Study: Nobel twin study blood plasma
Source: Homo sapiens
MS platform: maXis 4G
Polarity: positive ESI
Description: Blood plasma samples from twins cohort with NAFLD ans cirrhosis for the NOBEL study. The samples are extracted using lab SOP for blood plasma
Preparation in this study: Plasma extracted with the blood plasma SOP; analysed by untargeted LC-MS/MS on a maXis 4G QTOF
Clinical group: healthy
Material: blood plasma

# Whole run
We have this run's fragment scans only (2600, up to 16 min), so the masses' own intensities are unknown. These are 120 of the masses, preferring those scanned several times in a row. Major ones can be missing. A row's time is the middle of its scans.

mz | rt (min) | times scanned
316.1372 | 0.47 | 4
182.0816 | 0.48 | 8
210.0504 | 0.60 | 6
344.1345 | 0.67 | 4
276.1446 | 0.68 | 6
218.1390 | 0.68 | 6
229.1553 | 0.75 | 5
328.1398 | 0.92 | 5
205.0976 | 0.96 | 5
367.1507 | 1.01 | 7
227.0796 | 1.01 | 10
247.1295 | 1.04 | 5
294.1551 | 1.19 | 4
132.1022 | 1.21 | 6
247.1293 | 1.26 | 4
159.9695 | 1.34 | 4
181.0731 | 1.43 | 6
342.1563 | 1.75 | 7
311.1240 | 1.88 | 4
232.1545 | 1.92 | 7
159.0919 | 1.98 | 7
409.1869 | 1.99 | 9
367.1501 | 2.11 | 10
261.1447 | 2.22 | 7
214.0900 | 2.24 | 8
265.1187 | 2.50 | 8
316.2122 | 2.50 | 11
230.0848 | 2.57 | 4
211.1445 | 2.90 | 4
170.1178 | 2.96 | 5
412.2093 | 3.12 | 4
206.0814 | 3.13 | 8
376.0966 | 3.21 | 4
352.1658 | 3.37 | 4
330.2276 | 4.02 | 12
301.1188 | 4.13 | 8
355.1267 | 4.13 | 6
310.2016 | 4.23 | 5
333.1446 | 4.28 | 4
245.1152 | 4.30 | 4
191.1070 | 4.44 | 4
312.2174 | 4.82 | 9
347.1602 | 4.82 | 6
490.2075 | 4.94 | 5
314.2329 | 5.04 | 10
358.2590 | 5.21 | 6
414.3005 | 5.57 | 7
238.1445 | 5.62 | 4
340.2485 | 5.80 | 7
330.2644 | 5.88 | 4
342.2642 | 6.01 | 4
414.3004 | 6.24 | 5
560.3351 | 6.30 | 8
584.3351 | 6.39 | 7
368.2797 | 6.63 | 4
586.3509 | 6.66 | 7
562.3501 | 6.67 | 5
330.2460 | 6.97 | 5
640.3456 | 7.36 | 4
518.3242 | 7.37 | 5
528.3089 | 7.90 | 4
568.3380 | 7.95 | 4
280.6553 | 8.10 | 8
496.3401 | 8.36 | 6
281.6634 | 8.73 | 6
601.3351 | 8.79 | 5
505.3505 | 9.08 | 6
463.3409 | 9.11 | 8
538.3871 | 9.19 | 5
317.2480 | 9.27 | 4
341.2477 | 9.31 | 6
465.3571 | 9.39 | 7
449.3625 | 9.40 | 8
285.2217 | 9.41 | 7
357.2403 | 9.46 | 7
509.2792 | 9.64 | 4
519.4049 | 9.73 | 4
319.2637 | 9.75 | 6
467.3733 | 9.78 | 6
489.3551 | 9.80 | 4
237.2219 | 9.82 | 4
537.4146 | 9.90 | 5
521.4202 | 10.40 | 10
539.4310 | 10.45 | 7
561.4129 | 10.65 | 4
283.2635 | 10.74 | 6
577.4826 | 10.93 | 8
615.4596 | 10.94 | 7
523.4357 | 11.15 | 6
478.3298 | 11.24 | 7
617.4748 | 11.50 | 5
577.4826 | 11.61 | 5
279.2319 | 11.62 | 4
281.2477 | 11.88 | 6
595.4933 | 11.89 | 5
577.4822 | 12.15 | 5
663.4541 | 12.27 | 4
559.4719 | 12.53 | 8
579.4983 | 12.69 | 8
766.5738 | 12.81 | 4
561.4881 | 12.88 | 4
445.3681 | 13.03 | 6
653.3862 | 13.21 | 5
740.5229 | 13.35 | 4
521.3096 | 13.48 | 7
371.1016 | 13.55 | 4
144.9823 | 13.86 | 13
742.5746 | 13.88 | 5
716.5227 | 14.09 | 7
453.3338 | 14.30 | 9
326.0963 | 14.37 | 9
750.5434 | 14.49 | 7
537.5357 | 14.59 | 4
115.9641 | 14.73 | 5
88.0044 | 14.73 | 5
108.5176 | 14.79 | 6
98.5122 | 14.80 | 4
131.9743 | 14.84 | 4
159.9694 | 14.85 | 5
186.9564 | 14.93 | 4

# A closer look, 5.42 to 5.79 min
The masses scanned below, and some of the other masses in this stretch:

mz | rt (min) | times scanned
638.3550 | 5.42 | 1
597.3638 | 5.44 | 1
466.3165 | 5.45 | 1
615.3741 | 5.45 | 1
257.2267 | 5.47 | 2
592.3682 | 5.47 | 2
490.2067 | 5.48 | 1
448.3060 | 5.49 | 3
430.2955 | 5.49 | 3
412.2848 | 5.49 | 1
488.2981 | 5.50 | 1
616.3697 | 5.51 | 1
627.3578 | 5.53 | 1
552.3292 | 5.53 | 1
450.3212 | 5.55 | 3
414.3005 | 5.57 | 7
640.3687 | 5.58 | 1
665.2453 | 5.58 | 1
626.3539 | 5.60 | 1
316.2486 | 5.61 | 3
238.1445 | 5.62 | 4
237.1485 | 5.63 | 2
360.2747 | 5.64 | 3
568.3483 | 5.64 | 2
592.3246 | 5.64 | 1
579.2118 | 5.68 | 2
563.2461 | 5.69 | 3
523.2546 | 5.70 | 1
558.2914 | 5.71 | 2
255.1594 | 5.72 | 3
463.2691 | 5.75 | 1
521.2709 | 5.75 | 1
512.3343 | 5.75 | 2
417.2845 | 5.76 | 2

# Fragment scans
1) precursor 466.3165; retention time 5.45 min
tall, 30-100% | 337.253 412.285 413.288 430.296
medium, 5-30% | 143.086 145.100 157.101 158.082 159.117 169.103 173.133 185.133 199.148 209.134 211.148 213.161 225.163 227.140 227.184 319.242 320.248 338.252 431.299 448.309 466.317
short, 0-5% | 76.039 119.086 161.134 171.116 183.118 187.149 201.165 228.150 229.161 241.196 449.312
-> Putatively glycocholic acid (C26H43NO6, [M+H]+): CC(CCC(=O)NCC(=O)O)C1CCC2C3C(O)CC4CC(O)CCC4(C)C3CC(O)C12C. Compound class: Lipids and lipid-like molecules > Steroids and steroid derivatives.
Assigned peaks:
  m/z 157.101 C12H13+
  m/z 158.082 C7H12NO3+
  m/z 159.117 C12H15+
  m/z 173.133 C13H17+
  m/z 183.118 C14H15+
  m/z 185.133 C14H17+
  m/z 199.148 C15H19+
  m/z 201.165 C15H21+
  m/z 211.148 C16H19+
  m/z 241.196 C18H25+
  m/z 319.242 C24H31+
  m/z 337.253 C24H33O+
  m/z 412.285 C26H38NO3+
  m/z 430.296 C26H40NO4+
  m/z 466.317 C26H44NO6+ precursor

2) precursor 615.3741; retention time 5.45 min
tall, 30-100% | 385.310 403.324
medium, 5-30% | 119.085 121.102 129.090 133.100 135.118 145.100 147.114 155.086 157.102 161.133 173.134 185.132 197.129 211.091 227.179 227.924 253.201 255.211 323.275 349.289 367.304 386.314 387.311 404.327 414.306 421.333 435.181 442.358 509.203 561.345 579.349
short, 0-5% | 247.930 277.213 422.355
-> Ion C32H55O11+, likely [M+H]+ of C32H54O11; structure open. Confidence 0.78.
Assigned peaks:
  m/z 119.085 C9H11+
  m/z 121.102 C9H13+
  m/z 129.090 C7H13O2+
  m/z 133.100 C10H13+
  m/z 135.118 C10H15+
  m/z 155.086 C12H11+
  m/z 157.102 C12H13+
  m/z 161.133 C12H17+
  m/z 173.134 C13H17+
  m/z 227.179 C17H23+
  m/z 255.211 C19H27+
  m/z 385.310 C26H41O2+
  m/z 387.311 C22H43O5+
  m/z 421.333 C26H45O4+

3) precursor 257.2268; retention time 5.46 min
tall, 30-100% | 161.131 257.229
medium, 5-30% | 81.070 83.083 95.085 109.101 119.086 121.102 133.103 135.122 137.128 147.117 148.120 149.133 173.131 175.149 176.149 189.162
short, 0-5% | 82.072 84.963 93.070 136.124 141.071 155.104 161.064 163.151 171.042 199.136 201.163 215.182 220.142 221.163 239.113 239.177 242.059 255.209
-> By mass alone: 149.133 C11H17+, 147.117 C11H15+, 119.086 C9H11+, 109.101 C8H13+, 95.085 C7H11+, 93.070 C7H9+, 81.070 C6H9+.

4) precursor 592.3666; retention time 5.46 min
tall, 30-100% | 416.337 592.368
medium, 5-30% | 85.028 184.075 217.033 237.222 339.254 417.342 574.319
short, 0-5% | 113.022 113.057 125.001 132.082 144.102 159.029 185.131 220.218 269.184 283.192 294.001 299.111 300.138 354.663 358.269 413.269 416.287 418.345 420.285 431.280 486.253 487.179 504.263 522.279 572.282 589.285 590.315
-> By mass alone: 159.029 C6H7O5+, 144.102 C7H14NO2+, 85.028 C4H5O2+.

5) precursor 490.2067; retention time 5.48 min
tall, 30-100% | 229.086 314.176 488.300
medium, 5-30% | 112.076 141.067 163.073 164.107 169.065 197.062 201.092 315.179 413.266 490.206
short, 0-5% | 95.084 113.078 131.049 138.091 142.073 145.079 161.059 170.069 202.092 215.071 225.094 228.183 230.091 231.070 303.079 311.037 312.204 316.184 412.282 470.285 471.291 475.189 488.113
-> Ion C25H32NO9+, likely [M+H]+ of C25H31NO9; structure open. A better scan would help confirm this. Confidence 0.82.
Assigned peaks:
  m/z 112.076 C6H10NO+
  m/z 164.107 C10H14NO+
  m/z 169.065 C12H9O+
  m/z 201.092 C13H13O2+
  m/z 229.086 C14H13O3+
  m/z 314.176 C19H24NO3+
  m/z 490.206 C25H32NO9+ precursor
Chance of each structure for C25H31NO9 [M+H]+:
  12% COc1cc(C=CC=CC=CC(=O)N2CCCCC2)ccc1OC1OC(C(=O)O)C(O)C(O)C1O (in silico)
  88% none of these

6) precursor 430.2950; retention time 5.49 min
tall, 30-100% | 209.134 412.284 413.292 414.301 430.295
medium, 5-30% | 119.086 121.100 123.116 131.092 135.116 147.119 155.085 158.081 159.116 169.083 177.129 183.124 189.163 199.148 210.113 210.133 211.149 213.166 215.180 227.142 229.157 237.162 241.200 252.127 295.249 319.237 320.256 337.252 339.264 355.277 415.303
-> Appears at about the same time as scan 1, and together they fit one molecule, C26H43NO6, as [M+H]+ there and [M+H-2H2O]+ here. So this ion is probably C26H40NO4+.
Assigned peaks:
  m/z 119.086 C9H11+
  m/z 135.116 C10H15+
  m/z 158.081 C7H12NO3+
  m/z 199.148 C15H19+
  m/z 210.113 C11H16NO3+
  m/z 211.149 C16H19+
  m/z 215.180 C16H23+
  m/z 227.142 C16H19O+
  m/z 337.252 C24H33O+
  m/z 412.284 C26H38NO3+
  m/z 413.292 C26H39NO3+•
  m/z 430.295 C26H40NO4+ precursor

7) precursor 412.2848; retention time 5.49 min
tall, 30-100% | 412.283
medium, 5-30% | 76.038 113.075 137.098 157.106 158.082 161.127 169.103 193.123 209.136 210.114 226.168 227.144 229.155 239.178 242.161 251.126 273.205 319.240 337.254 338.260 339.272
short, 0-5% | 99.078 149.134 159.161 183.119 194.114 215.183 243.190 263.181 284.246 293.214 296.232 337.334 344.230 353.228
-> Tentative composition C26H38NO3+. May be an in-source fragment.

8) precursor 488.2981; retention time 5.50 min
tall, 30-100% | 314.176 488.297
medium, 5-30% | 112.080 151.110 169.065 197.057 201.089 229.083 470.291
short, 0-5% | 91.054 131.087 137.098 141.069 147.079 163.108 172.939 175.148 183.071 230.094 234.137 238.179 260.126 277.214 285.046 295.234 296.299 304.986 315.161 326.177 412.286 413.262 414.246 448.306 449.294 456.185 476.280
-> Elutes with scan 1, and the two masses fit one molecule, C26H43NO6, as [M+H]+ there and [M+Na]+ here. The ion is then C26H43NNaO6+.

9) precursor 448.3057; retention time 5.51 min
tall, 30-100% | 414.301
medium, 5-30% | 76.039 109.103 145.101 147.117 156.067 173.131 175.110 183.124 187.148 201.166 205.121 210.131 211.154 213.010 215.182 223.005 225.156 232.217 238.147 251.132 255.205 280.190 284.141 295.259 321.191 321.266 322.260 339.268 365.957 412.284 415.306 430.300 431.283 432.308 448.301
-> Appears at about the same time as scan 1, and the two masses fit one molecule, C26H43NO6, as [M+H]+ there and [M+H-H2O]+ here. So this ion is probably C26H42NO5+.

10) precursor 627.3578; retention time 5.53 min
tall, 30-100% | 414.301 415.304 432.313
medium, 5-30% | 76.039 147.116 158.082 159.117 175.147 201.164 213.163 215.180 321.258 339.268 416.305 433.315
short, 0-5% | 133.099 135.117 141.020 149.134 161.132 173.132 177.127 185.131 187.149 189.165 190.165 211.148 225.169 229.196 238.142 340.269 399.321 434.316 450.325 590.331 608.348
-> [M+H]+ of C32H51NO11; a weak lead is Glycochenodeoxycholic acid 3-glucuronide, CC(CCC(=O)NCC(=O)O)C1CCC2C3C(O)CC4CC(OC5OC(C(=O)O)C(O)C(O)C5O)CCC4(C)C3CCC12C or something close to it. Confidence 0.51. Likely class: Steroids and steroid derivatives. The selected precursor is its M+1 isotope peak.

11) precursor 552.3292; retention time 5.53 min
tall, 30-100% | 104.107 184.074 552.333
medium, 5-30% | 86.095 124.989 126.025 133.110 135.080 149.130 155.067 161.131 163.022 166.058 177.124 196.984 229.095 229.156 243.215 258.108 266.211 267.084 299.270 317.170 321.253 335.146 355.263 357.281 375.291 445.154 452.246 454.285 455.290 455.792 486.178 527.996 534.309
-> Ion formula C26H51NO9P+; adduct and structure open. A better scan would help confirm this. Confidence 0.95.
Assigned peaks:
  m/z 104.107 C5H14NO+
  m/z 135.080 C9H11O+
  m/z 184.074 C5H15NO4P+
  m/z 266.211 C16H28NO2+
  m/z 335.146 C11H28O9P+
  m/z 355.263 C24H35O2+
  m/z 357.281 C24H37O2+
  m/z 375.291 C24H39O3+
  m/z 454.285 C25H43O5P+•
  m/z 552.333 C26H51NO9P+ precursor

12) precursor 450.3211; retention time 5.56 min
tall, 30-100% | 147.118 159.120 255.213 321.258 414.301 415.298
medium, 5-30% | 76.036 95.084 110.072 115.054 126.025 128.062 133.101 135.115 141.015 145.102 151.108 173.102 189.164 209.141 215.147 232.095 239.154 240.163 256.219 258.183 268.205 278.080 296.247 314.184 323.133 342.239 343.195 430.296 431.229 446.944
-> [M+H]+ of C26H43NO5; a weak lead is glycodeoxycholic acid, CC(CCC(=O)NCC(=O)O)C1CCC2C3CCC4CC(O)CCC4(C)C3CC(O)C12C or something close to it.

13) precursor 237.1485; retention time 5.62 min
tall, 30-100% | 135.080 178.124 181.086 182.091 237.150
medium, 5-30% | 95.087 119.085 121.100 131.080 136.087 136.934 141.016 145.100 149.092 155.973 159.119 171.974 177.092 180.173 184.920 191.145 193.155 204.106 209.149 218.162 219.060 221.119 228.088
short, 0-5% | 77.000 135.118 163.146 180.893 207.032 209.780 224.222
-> Ion formula C14H21O3+; adduct and structure open. Confidence 0.96.
Assigned peaks:
  m/z 119.085 C9H11+
  m/z 121.100 C9H13+
  m/z 135.080 C9H11O+
  m/z 177.092 C11H13O2+
  m/z 181.086 C10H13O3+
  m/z 237.150 C14H21O3+ precursor

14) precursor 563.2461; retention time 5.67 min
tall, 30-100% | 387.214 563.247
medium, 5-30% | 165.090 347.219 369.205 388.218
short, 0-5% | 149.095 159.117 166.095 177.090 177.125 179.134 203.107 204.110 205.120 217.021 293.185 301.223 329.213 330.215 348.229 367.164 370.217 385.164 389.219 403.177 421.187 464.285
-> Ion C27H40NaO11+, likely [M+Na]+ of C27H40O11; structure open. Confidence 0.92.
Assigned peaks:
  m/z 165.090 C10H13O2+
  m/z 347.219 C19H32NaO4+
  m/z 387.214 C21H32NaO5+
  m/z 563.247 C27H40NaO11+ precursor

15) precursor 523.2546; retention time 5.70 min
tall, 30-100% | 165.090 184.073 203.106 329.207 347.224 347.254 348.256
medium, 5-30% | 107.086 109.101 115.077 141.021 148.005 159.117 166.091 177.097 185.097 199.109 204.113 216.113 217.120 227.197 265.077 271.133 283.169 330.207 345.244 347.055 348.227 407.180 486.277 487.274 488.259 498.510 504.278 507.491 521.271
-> Losses from the precursor: C6H8O6 to 347.224. By mass alone: 159.117 C12H15+, 109.101 C8H13+, 107.086 C8H11+.

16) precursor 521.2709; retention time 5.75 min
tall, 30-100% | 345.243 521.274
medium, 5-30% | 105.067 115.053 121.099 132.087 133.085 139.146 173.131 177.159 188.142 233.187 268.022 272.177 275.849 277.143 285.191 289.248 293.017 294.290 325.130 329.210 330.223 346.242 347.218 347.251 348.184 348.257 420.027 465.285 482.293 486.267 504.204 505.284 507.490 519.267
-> Tentative composition C26H42NaO9+. A better scan would help confirm this. Confidence 0.84.
Assigned peaks:
  m/z 133.085 C6H13O3+
  m/z 233.187 C14H26NaO+
  m/z 277.143 C16H21O4+
  m/z 325.130 C16H21O7+
  m/z 329.210 C19H30NaO3+
  m/z 345.243 C22H33O3+
  m/z 347.218 C19H32NaO4+

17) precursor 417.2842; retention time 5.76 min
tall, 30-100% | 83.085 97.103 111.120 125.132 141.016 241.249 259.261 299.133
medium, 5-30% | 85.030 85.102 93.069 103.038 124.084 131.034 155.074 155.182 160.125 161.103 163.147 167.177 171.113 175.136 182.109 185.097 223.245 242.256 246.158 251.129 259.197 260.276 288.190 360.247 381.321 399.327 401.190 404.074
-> Tentative composition C22H41O7+. Some main peaks are unassigned, so the spectrum may be mixed.

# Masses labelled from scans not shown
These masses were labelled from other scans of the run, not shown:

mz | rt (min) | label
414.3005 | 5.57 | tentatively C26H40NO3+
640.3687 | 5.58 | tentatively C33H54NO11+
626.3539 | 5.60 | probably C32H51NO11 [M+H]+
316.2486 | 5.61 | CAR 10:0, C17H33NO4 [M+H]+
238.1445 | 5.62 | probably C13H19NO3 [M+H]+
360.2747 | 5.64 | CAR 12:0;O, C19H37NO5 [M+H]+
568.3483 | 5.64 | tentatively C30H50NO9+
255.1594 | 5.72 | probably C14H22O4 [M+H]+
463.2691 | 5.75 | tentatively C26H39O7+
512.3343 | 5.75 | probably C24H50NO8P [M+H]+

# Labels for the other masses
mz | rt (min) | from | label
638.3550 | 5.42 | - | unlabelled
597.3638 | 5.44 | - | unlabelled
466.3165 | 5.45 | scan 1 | putatively glycocholic acid, C26H43NO6 [M+H]+
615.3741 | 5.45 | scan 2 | probably C32H54O11 [M+H]+
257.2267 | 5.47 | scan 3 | unlabelled
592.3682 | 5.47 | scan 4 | unlabelled
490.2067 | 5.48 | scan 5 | probably C25H31NO9 [M+H]+
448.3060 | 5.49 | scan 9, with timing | probably [M+H-H2O]+ of the molecule that gives 466.3165 (putatively glycocholic acid)
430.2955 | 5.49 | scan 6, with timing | probably [M+H-2H2O]+ of the molecule that gives 466.3165 (putatively glycocholic acid)
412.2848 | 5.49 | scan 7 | tentatively C26H38NO3+
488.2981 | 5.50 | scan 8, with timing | probably [M+Na]+ of the molecule that gives 466.3165 (putatively glycocholic acid)
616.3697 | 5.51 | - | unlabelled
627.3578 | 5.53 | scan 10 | perhaps an isotope peak of C32H52NO11+
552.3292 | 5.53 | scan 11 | probably C26H51NO9P+
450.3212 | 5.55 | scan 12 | tentatively glycodeoxycholic acid or an isomer, C26H43NO5 [M+H]+
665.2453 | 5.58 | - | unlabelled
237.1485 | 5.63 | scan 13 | C14H21O3+
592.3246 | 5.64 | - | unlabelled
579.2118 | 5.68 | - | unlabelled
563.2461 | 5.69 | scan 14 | probably C27H40O11 [M+Na]+
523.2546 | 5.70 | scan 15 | unlabelled
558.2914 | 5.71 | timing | probably [M+NH4]+ of the molecule that gives 563.2461 (C27H40O11)
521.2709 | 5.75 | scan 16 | tentatively C26H42NaO9+
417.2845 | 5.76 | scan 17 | tentatively C22H41O7+ (the spectrum may be mixed)

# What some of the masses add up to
- At 5.45 min, 4 masses probably come from one molecule, putatively glycocholic acid (C26H43NO6): 466.3165 [M+H]+, 488.2981 [M+Na]+, 448.3060 [M+H-H2O]+ and 430.2955 [M+H-2H2O]+.
- At 5.69 min, 2 masses probably come from one molecule, C27H40O11: 563.2461 [M+Na]+ and 558.2914 [M+NH4]+.